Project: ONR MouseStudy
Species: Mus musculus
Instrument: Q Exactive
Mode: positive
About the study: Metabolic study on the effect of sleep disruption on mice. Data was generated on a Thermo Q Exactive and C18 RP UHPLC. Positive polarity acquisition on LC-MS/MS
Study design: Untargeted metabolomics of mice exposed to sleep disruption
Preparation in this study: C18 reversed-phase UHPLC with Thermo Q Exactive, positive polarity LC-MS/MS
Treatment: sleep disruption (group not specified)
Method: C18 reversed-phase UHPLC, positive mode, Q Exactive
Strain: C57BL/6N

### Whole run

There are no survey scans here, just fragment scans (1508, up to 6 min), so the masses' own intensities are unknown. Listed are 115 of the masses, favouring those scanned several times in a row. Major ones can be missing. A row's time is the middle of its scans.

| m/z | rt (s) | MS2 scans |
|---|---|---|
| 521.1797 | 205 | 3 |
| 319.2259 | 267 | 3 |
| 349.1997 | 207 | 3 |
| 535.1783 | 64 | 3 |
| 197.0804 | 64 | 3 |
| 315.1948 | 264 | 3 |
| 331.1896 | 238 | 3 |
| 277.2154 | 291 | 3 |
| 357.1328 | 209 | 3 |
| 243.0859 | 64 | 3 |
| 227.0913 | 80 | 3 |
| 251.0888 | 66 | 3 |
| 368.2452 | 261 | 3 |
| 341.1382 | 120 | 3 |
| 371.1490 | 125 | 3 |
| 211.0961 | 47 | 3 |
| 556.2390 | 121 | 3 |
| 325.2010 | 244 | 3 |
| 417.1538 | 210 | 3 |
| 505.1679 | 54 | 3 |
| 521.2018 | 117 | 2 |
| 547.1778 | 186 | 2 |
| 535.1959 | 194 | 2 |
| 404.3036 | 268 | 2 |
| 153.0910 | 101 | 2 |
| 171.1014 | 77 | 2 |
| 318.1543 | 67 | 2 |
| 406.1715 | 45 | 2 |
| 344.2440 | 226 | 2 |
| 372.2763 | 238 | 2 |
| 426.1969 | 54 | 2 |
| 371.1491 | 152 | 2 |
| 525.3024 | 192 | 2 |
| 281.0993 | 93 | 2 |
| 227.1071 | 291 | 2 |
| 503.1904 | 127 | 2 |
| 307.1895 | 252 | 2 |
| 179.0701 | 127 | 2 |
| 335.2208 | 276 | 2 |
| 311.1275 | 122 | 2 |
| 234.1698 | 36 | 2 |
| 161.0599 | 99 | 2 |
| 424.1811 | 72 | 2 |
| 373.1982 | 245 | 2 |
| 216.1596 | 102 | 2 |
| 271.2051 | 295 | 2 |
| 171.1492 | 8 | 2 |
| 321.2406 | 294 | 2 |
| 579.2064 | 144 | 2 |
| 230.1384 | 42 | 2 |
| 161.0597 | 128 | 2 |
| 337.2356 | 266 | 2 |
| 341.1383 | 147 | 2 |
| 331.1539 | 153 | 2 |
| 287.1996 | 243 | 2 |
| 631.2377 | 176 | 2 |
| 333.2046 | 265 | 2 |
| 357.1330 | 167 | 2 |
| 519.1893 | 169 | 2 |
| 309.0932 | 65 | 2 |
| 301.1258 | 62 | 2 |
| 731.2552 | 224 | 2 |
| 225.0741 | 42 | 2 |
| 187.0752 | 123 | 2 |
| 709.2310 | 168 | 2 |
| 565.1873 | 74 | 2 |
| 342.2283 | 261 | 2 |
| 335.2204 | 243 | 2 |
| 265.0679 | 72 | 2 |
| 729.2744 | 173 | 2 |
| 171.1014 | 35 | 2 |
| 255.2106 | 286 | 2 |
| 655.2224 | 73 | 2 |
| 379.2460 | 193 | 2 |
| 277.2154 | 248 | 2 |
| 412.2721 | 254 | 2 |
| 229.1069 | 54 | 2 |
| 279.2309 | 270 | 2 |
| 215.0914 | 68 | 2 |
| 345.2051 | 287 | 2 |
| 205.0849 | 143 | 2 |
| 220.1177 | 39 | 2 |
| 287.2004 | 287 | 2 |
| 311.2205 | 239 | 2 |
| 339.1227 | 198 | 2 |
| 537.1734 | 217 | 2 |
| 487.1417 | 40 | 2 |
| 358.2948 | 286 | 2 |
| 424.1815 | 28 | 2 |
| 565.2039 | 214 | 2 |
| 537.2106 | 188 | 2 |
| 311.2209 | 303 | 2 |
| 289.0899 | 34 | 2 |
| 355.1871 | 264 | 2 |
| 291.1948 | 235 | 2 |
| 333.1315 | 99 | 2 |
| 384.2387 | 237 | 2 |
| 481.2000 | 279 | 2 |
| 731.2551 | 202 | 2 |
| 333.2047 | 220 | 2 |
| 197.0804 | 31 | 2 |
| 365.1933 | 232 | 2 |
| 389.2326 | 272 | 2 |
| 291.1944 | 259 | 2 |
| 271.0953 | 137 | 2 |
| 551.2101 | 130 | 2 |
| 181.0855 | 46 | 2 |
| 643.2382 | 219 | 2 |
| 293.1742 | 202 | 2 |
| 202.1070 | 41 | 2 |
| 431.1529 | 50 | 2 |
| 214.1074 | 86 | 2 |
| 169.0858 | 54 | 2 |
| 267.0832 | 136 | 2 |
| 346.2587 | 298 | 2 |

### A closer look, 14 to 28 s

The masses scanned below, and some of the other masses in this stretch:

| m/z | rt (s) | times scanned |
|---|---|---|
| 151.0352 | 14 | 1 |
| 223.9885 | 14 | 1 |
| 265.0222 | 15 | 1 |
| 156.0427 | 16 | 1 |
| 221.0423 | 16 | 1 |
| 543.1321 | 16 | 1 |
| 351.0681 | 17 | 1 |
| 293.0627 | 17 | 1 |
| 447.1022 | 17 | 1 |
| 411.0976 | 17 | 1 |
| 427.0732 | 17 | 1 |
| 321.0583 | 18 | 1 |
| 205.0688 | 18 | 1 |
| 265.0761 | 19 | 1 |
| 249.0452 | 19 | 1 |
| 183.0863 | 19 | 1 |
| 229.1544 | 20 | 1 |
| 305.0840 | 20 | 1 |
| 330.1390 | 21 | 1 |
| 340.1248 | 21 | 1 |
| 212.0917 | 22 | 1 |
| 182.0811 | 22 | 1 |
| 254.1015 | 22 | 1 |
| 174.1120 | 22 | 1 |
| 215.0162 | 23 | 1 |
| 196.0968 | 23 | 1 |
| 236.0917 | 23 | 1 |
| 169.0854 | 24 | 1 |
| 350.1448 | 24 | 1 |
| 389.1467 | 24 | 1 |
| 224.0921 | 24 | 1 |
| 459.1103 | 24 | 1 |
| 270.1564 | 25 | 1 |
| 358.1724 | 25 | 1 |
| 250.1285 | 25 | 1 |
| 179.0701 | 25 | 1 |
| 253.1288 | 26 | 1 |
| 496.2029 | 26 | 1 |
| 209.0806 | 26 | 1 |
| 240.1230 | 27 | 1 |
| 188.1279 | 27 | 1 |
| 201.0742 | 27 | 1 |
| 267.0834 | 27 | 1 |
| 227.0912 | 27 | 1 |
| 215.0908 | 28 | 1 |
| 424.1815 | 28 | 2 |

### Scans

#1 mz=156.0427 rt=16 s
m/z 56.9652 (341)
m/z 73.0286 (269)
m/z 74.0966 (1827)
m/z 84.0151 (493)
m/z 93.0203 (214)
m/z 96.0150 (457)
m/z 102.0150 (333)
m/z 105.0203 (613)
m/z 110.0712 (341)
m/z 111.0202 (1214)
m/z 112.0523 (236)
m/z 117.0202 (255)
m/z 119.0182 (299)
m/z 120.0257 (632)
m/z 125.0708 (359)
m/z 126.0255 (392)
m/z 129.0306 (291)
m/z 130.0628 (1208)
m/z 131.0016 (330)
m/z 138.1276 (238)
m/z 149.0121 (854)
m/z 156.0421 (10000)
Losses from the precursor: CO2 to 112.0523, CH3NO to 111.0202.

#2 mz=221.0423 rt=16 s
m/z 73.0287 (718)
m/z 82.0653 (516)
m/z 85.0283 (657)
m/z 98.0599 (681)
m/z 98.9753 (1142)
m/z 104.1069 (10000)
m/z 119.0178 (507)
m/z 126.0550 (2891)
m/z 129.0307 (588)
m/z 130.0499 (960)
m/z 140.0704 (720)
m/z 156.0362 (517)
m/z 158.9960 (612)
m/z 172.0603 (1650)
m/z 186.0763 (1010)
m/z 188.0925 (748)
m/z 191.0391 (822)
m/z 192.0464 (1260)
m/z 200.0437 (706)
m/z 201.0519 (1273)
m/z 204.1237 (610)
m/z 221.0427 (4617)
Best ion formula, uncertain: C6H14KO6+. Another ion of the same compound would help confirm this. Some main peaks are unassigned, so the spectrum may be mixed.

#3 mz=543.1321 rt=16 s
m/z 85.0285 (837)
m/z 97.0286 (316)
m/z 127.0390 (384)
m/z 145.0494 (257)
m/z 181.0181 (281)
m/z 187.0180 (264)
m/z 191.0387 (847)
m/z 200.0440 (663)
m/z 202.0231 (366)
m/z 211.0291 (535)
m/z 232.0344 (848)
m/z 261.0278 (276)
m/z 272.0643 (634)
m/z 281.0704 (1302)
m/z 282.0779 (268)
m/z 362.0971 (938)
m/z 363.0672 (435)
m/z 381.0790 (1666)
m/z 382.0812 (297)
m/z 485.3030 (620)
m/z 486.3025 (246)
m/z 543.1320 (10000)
Ion C21H28NaO15+, likely [M+Na]+ of C21H28O15; structure open. This scan alone may not settle the call.
Assigned peaks: 543.1320: precursor | 381.0790: C15H18NaO10+ | 363.0672: C15H16NaO9+ | 362.0971: C16H19NaO8+• | 272.0643: C13H13NaO5+• | 232.0344: C10H9NaO5+• | 202.0231: C9H7NaO4+• | 200.0440: C10H9NaO3+• | 145.0494: C6H9O4+ | 127.0390: C6H7O3+ | 97.0286: C5H5O2+ | 85.0285: C4H5O2+

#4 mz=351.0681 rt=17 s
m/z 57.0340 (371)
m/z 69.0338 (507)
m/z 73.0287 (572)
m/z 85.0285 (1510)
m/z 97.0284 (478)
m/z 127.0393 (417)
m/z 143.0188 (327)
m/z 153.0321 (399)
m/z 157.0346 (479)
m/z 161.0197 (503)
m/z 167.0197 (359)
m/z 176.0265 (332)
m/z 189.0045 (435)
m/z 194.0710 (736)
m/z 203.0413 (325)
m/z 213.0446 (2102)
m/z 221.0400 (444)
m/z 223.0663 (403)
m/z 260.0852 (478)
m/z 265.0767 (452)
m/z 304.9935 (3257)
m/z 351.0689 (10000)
Best ion formula, uncertain: C11H20KO10+. Another ion of the same compound would help confirm this.

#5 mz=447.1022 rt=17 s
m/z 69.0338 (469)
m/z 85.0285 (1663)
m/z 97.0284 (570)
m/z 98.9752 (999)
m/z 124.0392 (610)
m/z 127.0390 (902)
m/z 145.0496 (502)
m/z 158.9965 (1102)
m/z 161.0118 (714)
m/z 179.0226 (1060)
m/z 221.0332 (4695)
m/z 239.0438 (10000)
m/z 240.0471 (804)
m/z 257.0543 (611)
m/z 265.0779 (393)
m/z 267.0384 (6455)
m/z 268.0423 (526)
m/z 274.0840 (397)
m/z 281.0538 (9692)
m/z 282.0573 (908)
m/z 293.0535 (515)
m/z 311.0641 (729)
Losses from the precursor: C6H12O6 to 267.0384. Fragments with one fitting formula: 85.0285 C4H5O2+.

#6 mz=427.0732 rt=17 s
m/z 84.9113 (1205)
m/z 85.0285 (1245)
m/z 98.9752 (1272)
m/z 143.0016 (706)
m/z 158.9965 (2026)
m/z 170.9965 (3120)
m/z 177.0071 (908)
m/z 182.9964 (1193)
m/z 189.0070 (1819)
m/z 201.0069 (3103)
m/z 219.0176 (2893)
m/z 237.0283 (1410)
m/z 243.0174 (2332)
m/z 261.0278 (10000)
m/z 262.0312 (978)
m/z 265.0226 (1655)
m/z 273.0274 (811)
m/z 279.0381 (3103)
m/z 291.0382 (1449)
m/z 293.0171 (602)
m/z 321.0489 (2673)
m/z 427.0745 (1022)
Losses from the precursor: C6H10O5 to 265.0226. Fragments with one fitting formula: 85.0285 C4H5O2+. Tentative formulas, best first: C16H19N4O6S2+ 0.12.

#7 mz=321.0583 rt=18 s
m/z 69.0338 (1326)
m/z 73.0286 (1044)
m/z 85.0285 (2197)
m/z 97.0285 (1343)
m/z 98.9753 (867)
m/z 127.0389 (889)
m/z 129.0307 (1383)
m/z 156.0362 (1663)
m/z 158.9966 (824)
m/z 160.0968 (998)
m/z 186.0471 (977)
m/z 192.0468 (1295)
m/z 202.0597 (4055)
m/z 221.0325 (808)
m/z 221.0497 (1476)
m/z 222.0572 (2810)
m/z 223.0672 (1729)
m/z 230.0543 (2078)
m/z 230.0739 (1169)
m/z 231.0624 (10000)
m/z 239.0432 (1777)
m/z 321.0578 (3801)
Fragments with one fitting formula: 85.0285 C4H5O2+, 73.0286 C3H5O2+, 69.0338 C4H5O+.

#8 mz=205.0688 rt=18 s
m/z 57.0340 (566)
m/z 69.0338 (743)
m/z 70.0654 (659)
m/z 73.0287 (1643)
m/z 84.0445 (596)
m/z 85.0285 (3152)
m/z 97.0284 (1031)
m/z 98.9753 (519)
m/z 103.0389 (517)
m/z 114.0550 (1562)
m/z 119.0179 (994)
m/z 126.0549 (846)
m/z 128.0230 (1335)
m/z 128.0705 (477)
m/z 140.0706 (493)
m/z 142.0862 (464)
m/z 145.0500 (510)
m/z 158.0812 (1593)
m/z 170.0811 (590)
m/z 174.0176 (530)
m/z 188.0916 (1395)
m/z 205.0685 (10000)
Fragments with one fitting formula: 114.0550 C5H8NO2+, 103.0389 C4H7O3+, 85.0285 C4H5O2+, 84.0445 C4H6NO+, 70.0654 C4H8N+, 69.0338 C4H5O+. Often a marker: 84.0445 (glutamate or glutamine fragment), 70.0654 (proline immonium); isomers are possible.

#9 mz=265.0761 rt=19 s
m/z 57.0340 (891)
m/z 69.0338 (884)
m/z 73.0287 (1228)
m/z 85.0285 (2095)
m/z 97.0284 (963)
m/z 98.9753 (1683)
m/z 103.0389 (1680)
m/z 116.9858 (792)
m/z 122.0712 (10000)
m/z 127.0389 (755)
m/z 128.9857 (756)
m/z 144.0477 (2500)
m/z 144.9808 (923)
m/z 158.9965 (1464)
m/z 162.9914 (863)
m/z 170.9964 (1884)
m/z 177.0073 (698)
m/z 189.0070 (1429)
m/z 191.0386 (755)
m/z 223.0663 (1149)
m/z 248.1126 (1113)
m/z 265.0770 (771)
Losses from the precursor: C2H2O to 223.0663. Fragments with one fitting formula: 85.0285 C4H5O2+, 73.0287 C3H5O2+, 69.0338 C4H5O+, 57.0340 C3H5O+.

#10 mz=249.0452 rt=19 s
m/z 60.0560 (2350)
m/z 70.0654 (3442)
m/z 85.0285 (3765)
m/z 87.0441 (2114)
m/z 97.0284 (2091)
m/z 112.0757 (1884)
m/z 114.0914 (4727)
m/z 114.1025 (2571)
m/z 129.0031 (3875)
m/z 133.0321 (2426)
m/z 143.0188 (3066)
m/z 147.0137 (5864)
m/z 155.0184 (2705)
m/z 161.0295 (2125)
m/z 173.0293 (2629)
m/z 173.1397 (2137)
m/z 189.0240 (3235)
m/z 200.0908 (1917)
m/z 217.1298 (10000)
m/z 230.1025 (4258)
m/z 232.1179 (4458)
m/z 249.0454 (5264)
Losses from the precursor: C2H4O2 to 189.0240.

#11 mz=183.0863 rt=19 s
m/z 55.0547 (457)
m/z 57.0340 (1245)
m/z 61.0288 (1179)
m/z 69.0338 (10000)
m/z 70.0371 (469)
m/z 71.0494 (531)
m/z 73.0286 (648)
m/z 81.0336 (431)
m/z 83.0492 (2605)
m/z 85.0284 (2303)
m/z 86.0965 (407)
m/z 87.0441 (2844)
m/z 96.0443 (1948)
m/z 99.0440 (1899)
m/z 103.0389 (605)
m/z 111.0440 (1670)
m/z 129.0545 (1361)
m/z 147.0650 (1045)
[M+H]+ of C6H14O6. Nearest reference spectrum Mannitol, OCC(O)C(O)C(O)C(O)CO; the fit is partial, so an isomer is as likely. Compound class: Organic oxygen compounds / Organooxygen compounds.
Assigned peaks: 147.0650: C6H11O4+ (loss of 2 H2O) | 129.0545: C6H9O3+ (loss of 3 H2O) | 111.0440: C6H7O2+ | 103.0389: C4H7O3+ | 99.0440: C5H7O2+ | 87.0441: C4H7O2+ | 85.0284: C4H5O2+ | 83.0492: C5H7O+ | 81.0336: C5H5O+ | 73.0286: C3H5O2+ | 71.0494: C4H7O+ | 69.0338: C4H5O+ | 61.0288: C2H5O2+ | 57.0340: C3H5O+ | 55.0547: C4H7+

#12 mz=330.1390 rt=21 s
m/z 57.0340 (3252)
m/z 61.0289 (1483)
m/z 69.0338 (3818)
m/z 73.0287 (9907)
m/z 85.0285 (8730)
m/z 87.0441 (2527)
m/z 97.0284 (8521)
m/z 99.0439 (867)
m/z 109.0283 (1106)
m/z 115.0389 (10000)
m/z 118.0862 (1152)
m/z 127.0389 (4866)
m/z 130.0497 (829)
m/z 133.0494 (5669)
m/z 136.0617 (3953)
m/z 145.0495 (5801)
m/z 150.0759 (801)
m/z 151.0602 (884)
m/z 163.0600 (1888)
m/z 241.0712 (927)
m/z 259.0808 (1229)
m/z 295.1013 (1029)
Composition C11H24NO10+; not identified further. Likely class: Organooxygen compounds.
Assigned peaks: 295.1013: C11H19O9+ (loss of H2O + NH3) | 259.0808: C11H15O7+ | 241.0712: C11H13O6+ | 163.0600: C6H11O5+ | 151.0602: C5H11O5+ | 150.0759: C5H12NO4+ | 145.0495: C6H9O4+ | 133.0494: C5H9O4+ | 127.0389: C6H7O3+ | 115.0389: C5H7O3+ | 109.0283: C6H5O2+ | 99.0439: C5H7O2+ | 97.0284: C5H5O2+ | 87.0441: C4H7O2+ | 85.0285: C4H5O2+ | 73.0287: C3H5O2+ | 69.0338: C4H5O+ | 61.0289: C2H5O2+ | 57.0340: C3H5O+

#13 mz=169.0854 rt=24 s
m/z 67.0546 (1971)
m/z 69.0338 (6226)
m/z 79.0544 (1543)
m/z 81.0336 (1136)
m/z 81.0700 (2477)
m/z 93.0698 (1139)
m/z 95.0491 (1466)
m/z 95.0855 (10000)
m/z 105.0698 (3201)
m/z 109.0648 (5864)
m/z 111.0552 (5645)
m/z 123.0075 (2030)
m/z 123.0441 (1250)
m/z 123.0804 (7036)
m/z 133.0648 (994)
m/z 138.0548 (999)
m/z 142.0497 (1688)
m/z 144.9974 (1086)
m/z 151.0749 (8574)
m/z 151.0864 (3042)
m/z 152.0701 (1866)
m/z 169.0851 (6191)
Ion C9H13O3+, likely [M+H]+ of C9H12O3; structure open.
Assigned peaks: 169.0851: precursor | 151.0749: C9H11O2+ (loss of H2O) | 133.0648: C9H9O+ (loss of 2 H2O) | 123.0804: C8H11O+ (loss of CH2O2) | 123.0441: C7H7O2+ (loss of C2H6O) | 109.0648: C7H9O+ (loss of C2H4O2) | 105.0698: C8H9+ (loss of CH2O2 + H2O) | 95.0855: C7H11+ (loss of C2H2O3) | 95.0491: C6H7O+ (loss of C3H6O2) | 93.0698: C7H9+ (loss of C2H4O3) | 81.0700: C6H9+ (loss of C3H4O3) | 81.0336: C5H5O+ (loss of C4H8O2) | 79.0544: C6H7+ (loss of C3H6O3) | 69.0338: C4H5O+ | 67.0546: C5H7+

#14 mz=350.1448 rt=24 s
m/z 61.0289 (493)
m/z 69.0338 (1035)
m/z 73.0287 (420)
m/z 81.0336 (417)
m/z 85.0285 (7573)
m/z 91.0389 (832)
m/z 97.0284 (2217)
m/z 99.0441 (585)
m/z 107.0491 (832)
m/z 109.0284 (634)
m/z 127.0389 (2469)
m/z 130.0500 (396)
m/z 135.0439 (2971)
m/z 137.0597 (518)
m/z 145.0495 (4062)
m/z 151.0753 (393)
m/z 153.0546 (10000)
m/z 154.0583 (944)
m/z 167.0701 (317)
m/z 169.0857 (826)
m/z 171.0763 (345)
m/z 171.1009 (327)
Ion C14H24NO9+, likely [M+NH4]+ of C14H20O9; structure open.
Assigned peaks: 169.0857: C9H13O3+ | 153.0546: C8H9O3+ | 145.0495: C6H9O4+ | 135.0439: C8H7O2+ | 127.0389: C6H7O3+ | 109.0284: C6H5O2+ | 107.0491: C7H7O+ | 99.0441: C5H7O2+ | 97.0284: C5H5O2+ | 91.0389: C3H7O3+ | 85.0285: C4H5O2+ | 81.0336: C5H5O+ | 73.0287: C3H5O2+ | 69.0338: C4H5O+ | 61.0289: C2H5O2+
Structure candidates for C14H20O9 [M+NH4]+, most likely first: OCC1OC(OCC(O)c2ccc(O)c(O)c2)C(O)C(O)C1O (in silico) 0.13 | OCC1OC(OCCc2cc(O)c(O)c(O)c2)C(O)C(O)C1O 0.12 | not listed 0.75

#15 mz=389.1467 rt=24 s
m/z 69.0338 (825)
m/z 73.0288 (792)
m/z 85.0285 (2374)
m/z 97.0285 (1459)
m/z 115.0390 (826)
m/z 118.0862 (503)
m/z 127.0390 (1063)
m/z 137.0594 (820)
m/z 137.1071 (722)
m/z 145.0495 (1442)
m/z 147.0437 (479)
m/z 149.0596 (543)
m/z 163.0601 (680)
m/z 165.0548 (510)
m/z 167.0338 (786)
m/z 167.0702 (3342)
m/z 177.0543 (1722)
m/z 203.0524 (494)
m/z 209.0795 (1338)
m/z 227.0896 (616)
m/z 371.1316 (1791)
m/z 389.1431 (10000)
Fragments with one fitting formula: 137.1071 C8H13N2+, 118.0862 C5H12NO2+, 115.0390 C5H7O3+, 85.0285 C4H5O2+, 73.0288 C3H5O2+, 69.0338 C4H5O+.

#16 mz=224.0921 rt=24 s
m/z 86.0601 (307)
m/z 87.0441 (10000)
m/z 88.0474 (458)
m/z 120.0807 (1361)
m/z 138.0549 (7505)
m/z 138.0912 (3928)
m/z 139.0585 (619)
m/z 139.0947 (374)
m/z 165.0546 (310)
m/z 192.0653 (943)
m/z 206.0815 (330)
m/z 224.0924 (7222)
Ion C11H14NO4+, likely [M+H]+ of C11H13NO4; structure open.
Assigned peaks: 224.0924: precursor | 192.0653: C10H10NO3+ (loss of CH4O) | 138.0912: C8H12NO+ (loss of C3H2O3) | 138.0549: C7H8NO2+ (loss of C4H6O2) | 120.0807: C8H10N+ | 87.0441: C4H7O2+

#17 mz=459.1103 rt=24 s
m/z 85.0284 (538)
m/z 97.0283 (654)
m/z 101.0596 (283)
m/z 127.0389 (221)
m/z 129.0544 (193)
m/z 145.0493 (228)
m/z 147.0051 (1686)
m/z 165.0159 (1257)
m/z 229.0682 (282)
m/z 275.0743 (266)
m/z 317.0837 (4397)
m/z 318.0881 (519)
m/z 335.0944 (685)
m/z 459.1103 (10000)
Ion C17H24NaO13+, likely [M+Na]+ of C17H24O13; structure open.
Assigned peaks: 459.1103: precursor | 335.0944: C11H20NaO10+ | 317.0837: C11H18NaO9+ | 275.0743: C9H16NaO8+ | 229.0682: C8H14NaO6+ | 165.0159: C6H6NaO4+ | 147.0051: C6H4NaO3+ | 145.0493: C6H9O4+ | 129.0544: C6H9O3+ | 127.0389: C6H7O3+ | 101.0596: C5H9O2+ | 97.0283: C5H5O2+ | 85.0284: C4H5O2+

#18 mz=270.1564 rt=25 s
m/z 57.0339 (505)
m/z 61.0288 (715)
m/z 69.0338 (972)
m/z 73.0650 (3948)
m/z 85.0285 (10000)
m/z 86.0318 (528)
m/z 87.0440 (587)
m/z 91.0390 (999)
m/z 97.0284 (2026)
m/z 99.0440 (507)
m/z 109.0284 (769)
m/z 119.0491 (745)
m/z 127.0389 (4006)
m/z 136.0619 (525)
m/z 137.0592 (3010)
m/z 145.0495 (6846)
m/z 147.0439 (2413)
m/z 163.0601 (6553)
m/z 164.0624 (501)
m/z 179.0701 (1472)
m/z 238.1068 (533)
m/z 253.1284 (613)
Ion C10H24NO7+, likely [M+NH4]+ of C10H20O7; structure open.
Assigned peaks: 253.1284: C10H21O7+ (loss of NH3) | 147.0439: C9H7O2+ | 145.0495: C6H9O4+ | 127.0389: C6H7O3+ | 119.0491: C8H7O+ | 109.0284: C6H5O2+ | 99.0440: C5H7O2+ | 97.0284: C5H5O2+ | 91.0390: C3H7O3+ | 87.0440: C4H7O2+ | 85.0285: C4H5O2+ | 73.0650: C4H9O+ | 69.0338: C4H5O+ | 61.0288: C2H5O2+ | 57.0339: C3H5O+
Structure candidates for C10H20O7 [M+NH4]+, most likely first: 2,3-Butanediol glucoside, CC(O)C(C)OC1OC(CO)C(O)C(O)C1O 0.08 | 2-(3-hydroxybutoxy)-6-(hydroxymethyl)oxane-3,4,5-triol, CC(O)CCOC1OC(CO)C(O)C(O)C1O 0.05 | not listed 0.87

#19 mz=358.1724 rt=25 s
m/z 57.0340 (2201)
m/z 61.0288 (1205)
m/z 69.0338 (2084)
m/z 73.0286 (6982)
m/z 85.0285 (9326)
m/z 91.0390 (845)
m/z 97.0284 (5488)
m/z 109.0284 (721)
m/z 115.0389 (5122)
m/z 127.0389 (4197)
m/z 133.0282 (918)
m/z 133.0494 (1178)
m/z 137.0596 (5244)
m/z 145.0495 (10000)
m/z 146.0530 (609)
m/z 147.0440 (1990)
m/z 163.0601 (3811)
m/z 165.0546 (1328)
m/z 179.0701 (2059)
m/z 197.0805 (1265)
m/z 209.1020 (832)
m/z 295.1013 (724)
Tentatively Gaultherioside, CCOC1OC(COC2OCC(O)C(O)C2O)C(O)C(O)C1O or a related isomer (C13H24O10, [M+NH4]+). Likely class: Organooxygen compounds.
Assigned peaks: 295.1013: C11H19O9+ | 209.1020: C8H17O6+ | 197.0805: C10H13O4+ | 179.0701: C10H11O3+ | 165.0546: C9H9O3+ | 163.0601: C6H11O5+ | 147.0440: C9H7O2+ | 145.0495: C6H9O4+ | 133.0494: C5H9O4+ | 133.0282: C8H5O2+ | 127.0389: C6H7O3+ | 115.0389: C5H7O3+ | 109.0284: C6H5O2+ | 97.0284: C5H5O2+ | 91.0390: C3H7O3+ | 85.0285: C4H5O2+ | 73.0286: C3H5O2+ | 69.0338: C4H5O+ | 61.0288: C2H5O2+ | 57.0340: C3H5O+

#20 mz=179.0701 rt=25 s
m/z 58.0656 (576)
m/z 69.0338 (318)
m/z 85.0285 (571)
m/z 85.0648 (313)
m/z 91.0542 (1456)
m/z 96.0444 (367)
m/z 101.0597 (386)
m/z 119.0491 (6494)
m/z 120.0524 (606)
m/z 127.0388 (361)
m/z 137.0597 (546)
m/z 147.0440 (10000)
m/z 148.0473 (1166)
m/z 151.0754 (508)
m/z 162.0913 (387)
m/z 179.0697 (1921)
Composition C10H11O3+; not identified further.
Assigned peaks: 179.0697: precursor | 151.0754: C9H11O2+ (loss of CO) | 147.0440: C9H7O2+ (loss of CH4O) | 119.0491: C8H7O+ (loss of C2H4O2) | 91.0542: C7H7+ (loss of C3H4O3) | 85.0285: C4H5O2+ (loss of C6H6O)

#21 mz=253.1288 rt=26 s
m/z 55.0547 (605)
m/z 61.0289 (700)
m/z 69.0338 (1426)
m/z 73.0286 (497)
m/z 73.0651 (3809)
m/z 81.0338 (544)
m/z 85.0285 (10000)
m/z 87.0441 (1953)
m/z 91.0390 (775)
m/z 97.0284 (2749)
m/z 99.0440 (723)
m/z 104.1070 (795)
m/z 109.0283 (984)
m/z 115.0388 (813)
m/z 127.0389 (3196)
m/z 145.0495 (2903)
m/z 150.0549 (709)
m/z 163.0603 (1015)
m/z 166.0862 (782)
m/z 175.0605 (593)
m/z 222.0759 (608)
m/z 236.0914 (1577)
Comes out with scan 18, and together they fit one molecule, C10H20O7, as [M+NH4]+ there and [M+H]+ here. So this ion is probably C10H21O7+.
Assigned peaks: 175.0605: C7H11O5+ | 163.0603: C6H11O5+ (loss of C4H10O2) | 127.0389: C6H7O3+ | 115.0388: C5H7O3+ | 109.0283: C6H5O2+ | 99.0440: C5H7O2+ | 97.0284: C5H5O2+ | 91.0390: C3H7O3+ | 87.0441: C4H7O2+ | 85.0285: C4H5O2+ | 81.0338: C5H5O+ | 73.0651: C4H9O+ | 73.0286: C3H5O2+ | 69.0338: C4H5O+ | 61.0289: C2H5O2+ | 55.0547: C4H7+

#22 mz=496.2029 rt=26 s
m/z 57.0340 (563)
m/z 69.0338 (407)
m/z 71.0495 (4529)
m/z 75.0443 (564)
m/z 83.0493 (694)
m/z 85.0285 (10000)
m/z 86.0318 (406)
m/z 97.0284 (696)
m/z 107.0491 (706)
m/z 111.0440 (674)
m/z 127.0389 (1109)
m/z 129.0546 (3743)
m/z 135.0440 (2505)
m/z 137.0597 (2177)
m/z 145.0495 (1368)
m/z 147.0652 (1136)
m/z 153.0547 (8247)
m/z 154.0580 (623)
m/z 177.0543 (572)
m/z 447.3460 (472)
Ion C20H34NO13+, likely [M+NH4]+ of C20H30O13; structure open. Likely class: Organooxygen compounds.
Assigned peaks: 177.0543: C10H9O3+ | 153.0547: C8H9O3+ | 147.0652: C6H11O4+ | 145.0495: C6H9O4+ | 135.0440: C8H7O2+ | 129.0546: C6H9O3+ | 127.0389: C6H7O3+ | 111.0440: C6H7O2+ | 107.0491: C7H7O+ | 97.0284: C5H5O2+ | 85.0285: C4H5O2+ | 83.0493: C5H7O+ | 75.0443: C3H7O2+ | 71.0495: C4H7O+ | 69.0338: C4H5O+ | 57.0340: C3H5O+

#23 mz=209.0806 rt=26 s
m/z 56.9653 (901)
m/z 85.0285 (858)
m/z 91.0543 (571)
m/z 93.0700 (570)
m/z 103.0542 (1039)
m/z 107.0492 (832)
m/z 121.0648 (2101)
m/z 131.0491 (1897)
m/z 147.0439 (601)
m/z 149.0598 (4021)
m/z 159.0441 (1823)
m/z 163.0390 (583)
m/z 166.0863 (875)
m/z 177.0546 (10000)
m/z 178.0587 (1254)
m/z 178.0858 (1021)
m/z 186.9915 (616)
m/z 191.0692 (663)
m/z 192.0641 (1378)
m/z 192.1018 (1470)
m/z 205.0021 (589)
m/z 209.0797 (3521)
Composition C11H13O4+; not identified further. May be an in-source fragment.
Assigned peaks: 209.0797: precursor | 191.0692: C11H11O3+ (loss of H2O) | 177.0546: C10H9O3+ (loss of CH4O) | 163.0390: C9H7O3+ (loss of C2H6O) | 159.0441: C10H7O2+ | 149.0598: C9H9O2+ (loss of C2H4O2) | 147.0439: C9H7O2+ (loss of C2H6O2) | 131.0491: C9H7O+ (loss of C2H6O3) | 107.0492: C7H7O+ | 103.0542: C8H7+ | 93.0700: C7H9+ | 91.0543: C7H7+ | 85.0285: C4H5O2+

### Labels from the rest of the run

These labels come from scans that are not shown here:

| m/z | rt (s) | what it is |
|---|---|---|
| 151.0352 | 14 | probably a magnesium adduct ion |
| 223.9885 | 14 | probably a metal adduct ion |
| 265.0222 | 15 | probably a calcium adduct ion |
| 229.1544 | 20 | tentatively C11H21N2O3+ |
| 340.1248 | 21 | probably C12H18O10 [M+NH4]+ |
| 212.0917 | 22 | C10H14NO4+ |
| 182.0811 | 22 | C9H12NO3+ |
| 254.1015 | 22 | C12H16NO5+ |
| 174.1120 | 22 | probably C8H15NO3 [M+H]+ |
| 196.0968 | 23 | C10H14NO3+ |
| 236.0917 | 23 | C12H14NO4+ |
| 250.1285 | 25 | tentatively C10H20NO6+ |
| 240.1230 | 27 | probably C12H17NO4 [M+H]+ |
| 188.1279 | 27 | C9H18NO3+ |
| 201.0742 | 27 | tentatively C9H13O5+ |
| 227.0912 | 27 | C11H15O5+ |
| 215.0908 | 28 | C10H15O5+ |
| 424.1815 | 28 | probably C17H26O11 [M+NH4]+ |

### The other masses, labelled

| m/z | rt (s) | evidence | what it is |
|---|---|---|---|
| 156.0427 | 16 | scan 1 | unlabelled |
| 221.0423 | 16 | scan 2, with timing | probably [M+K]+ of the molecule that gives 183.0863 (tentatively Mannitol or an isomer) |
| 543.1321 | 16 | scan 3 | probably C21H28O15 [M+Na]+ |
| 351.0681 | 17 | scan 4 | tentatively C11H20KO10+ |
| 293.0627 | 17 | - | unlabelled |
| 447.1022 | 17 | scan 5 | unlabelled |
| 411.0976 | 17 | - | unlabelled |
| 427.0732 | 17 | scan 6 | unlabelled |
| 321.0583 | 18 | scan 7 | unlabelled |
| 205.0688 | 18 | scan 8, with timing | probably [M+Na]+ of the molecule that gives 183.0863 (tentatively Mannitol or an isomer) |
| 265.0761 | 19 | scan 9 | unlabelled |
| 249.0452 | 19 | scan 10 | unlabelled |
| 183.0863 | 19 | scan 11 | tentatively Mannitol or an isomer, C6H14O6 [M+H]+ |
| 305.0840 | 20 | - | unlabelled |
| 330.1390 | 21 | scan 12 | C11H24NO10+ |
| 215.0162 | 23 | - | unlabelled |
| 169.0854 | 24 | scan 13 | probably C9H12O3 [M+H]+ |
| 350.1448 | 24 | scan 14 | probably C14H20O9 [M+NH4]+ |
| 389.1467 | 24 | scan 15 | unlabelled |
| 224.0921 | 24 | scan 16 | probably C11H13NO4 [M+H]+ |
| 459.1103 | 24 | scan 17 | probably C17H24O13 [M+Na]+ |
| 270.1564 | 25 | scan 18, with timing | probably [M+NH4]+ of the molecule that gives 253.1288 (C10H20O7) |
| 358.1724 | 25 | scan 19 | tentatively Gaultherioside or an isomer, C13H24O10 [M+NH4]+ |
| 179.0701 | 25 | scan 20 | C10H11O3+ |
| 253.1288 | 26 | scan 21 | probably C10H20O7 [M+H]+ |
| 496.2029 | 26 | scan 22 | probably C20H30O13 [M+NH4]+ |
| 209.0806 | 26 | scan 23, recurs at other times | C11H13O4+ (perhaps background, or a peak's tail) |
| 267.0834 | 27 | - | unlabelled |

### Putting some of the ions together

- At 19 s, 3 masses probably come from one molecule, tentatively Mannitol or an isomer (C6H14O6): 183.0863 [M+H]+, 205.0688 [M+Na]+ and 221.0423 [M+K]+.
- At 26 s, 2 masses probably come from one molecule, C10H20O7: 253.1288 [M+H]+ and 270.1564 [M+NH4]+.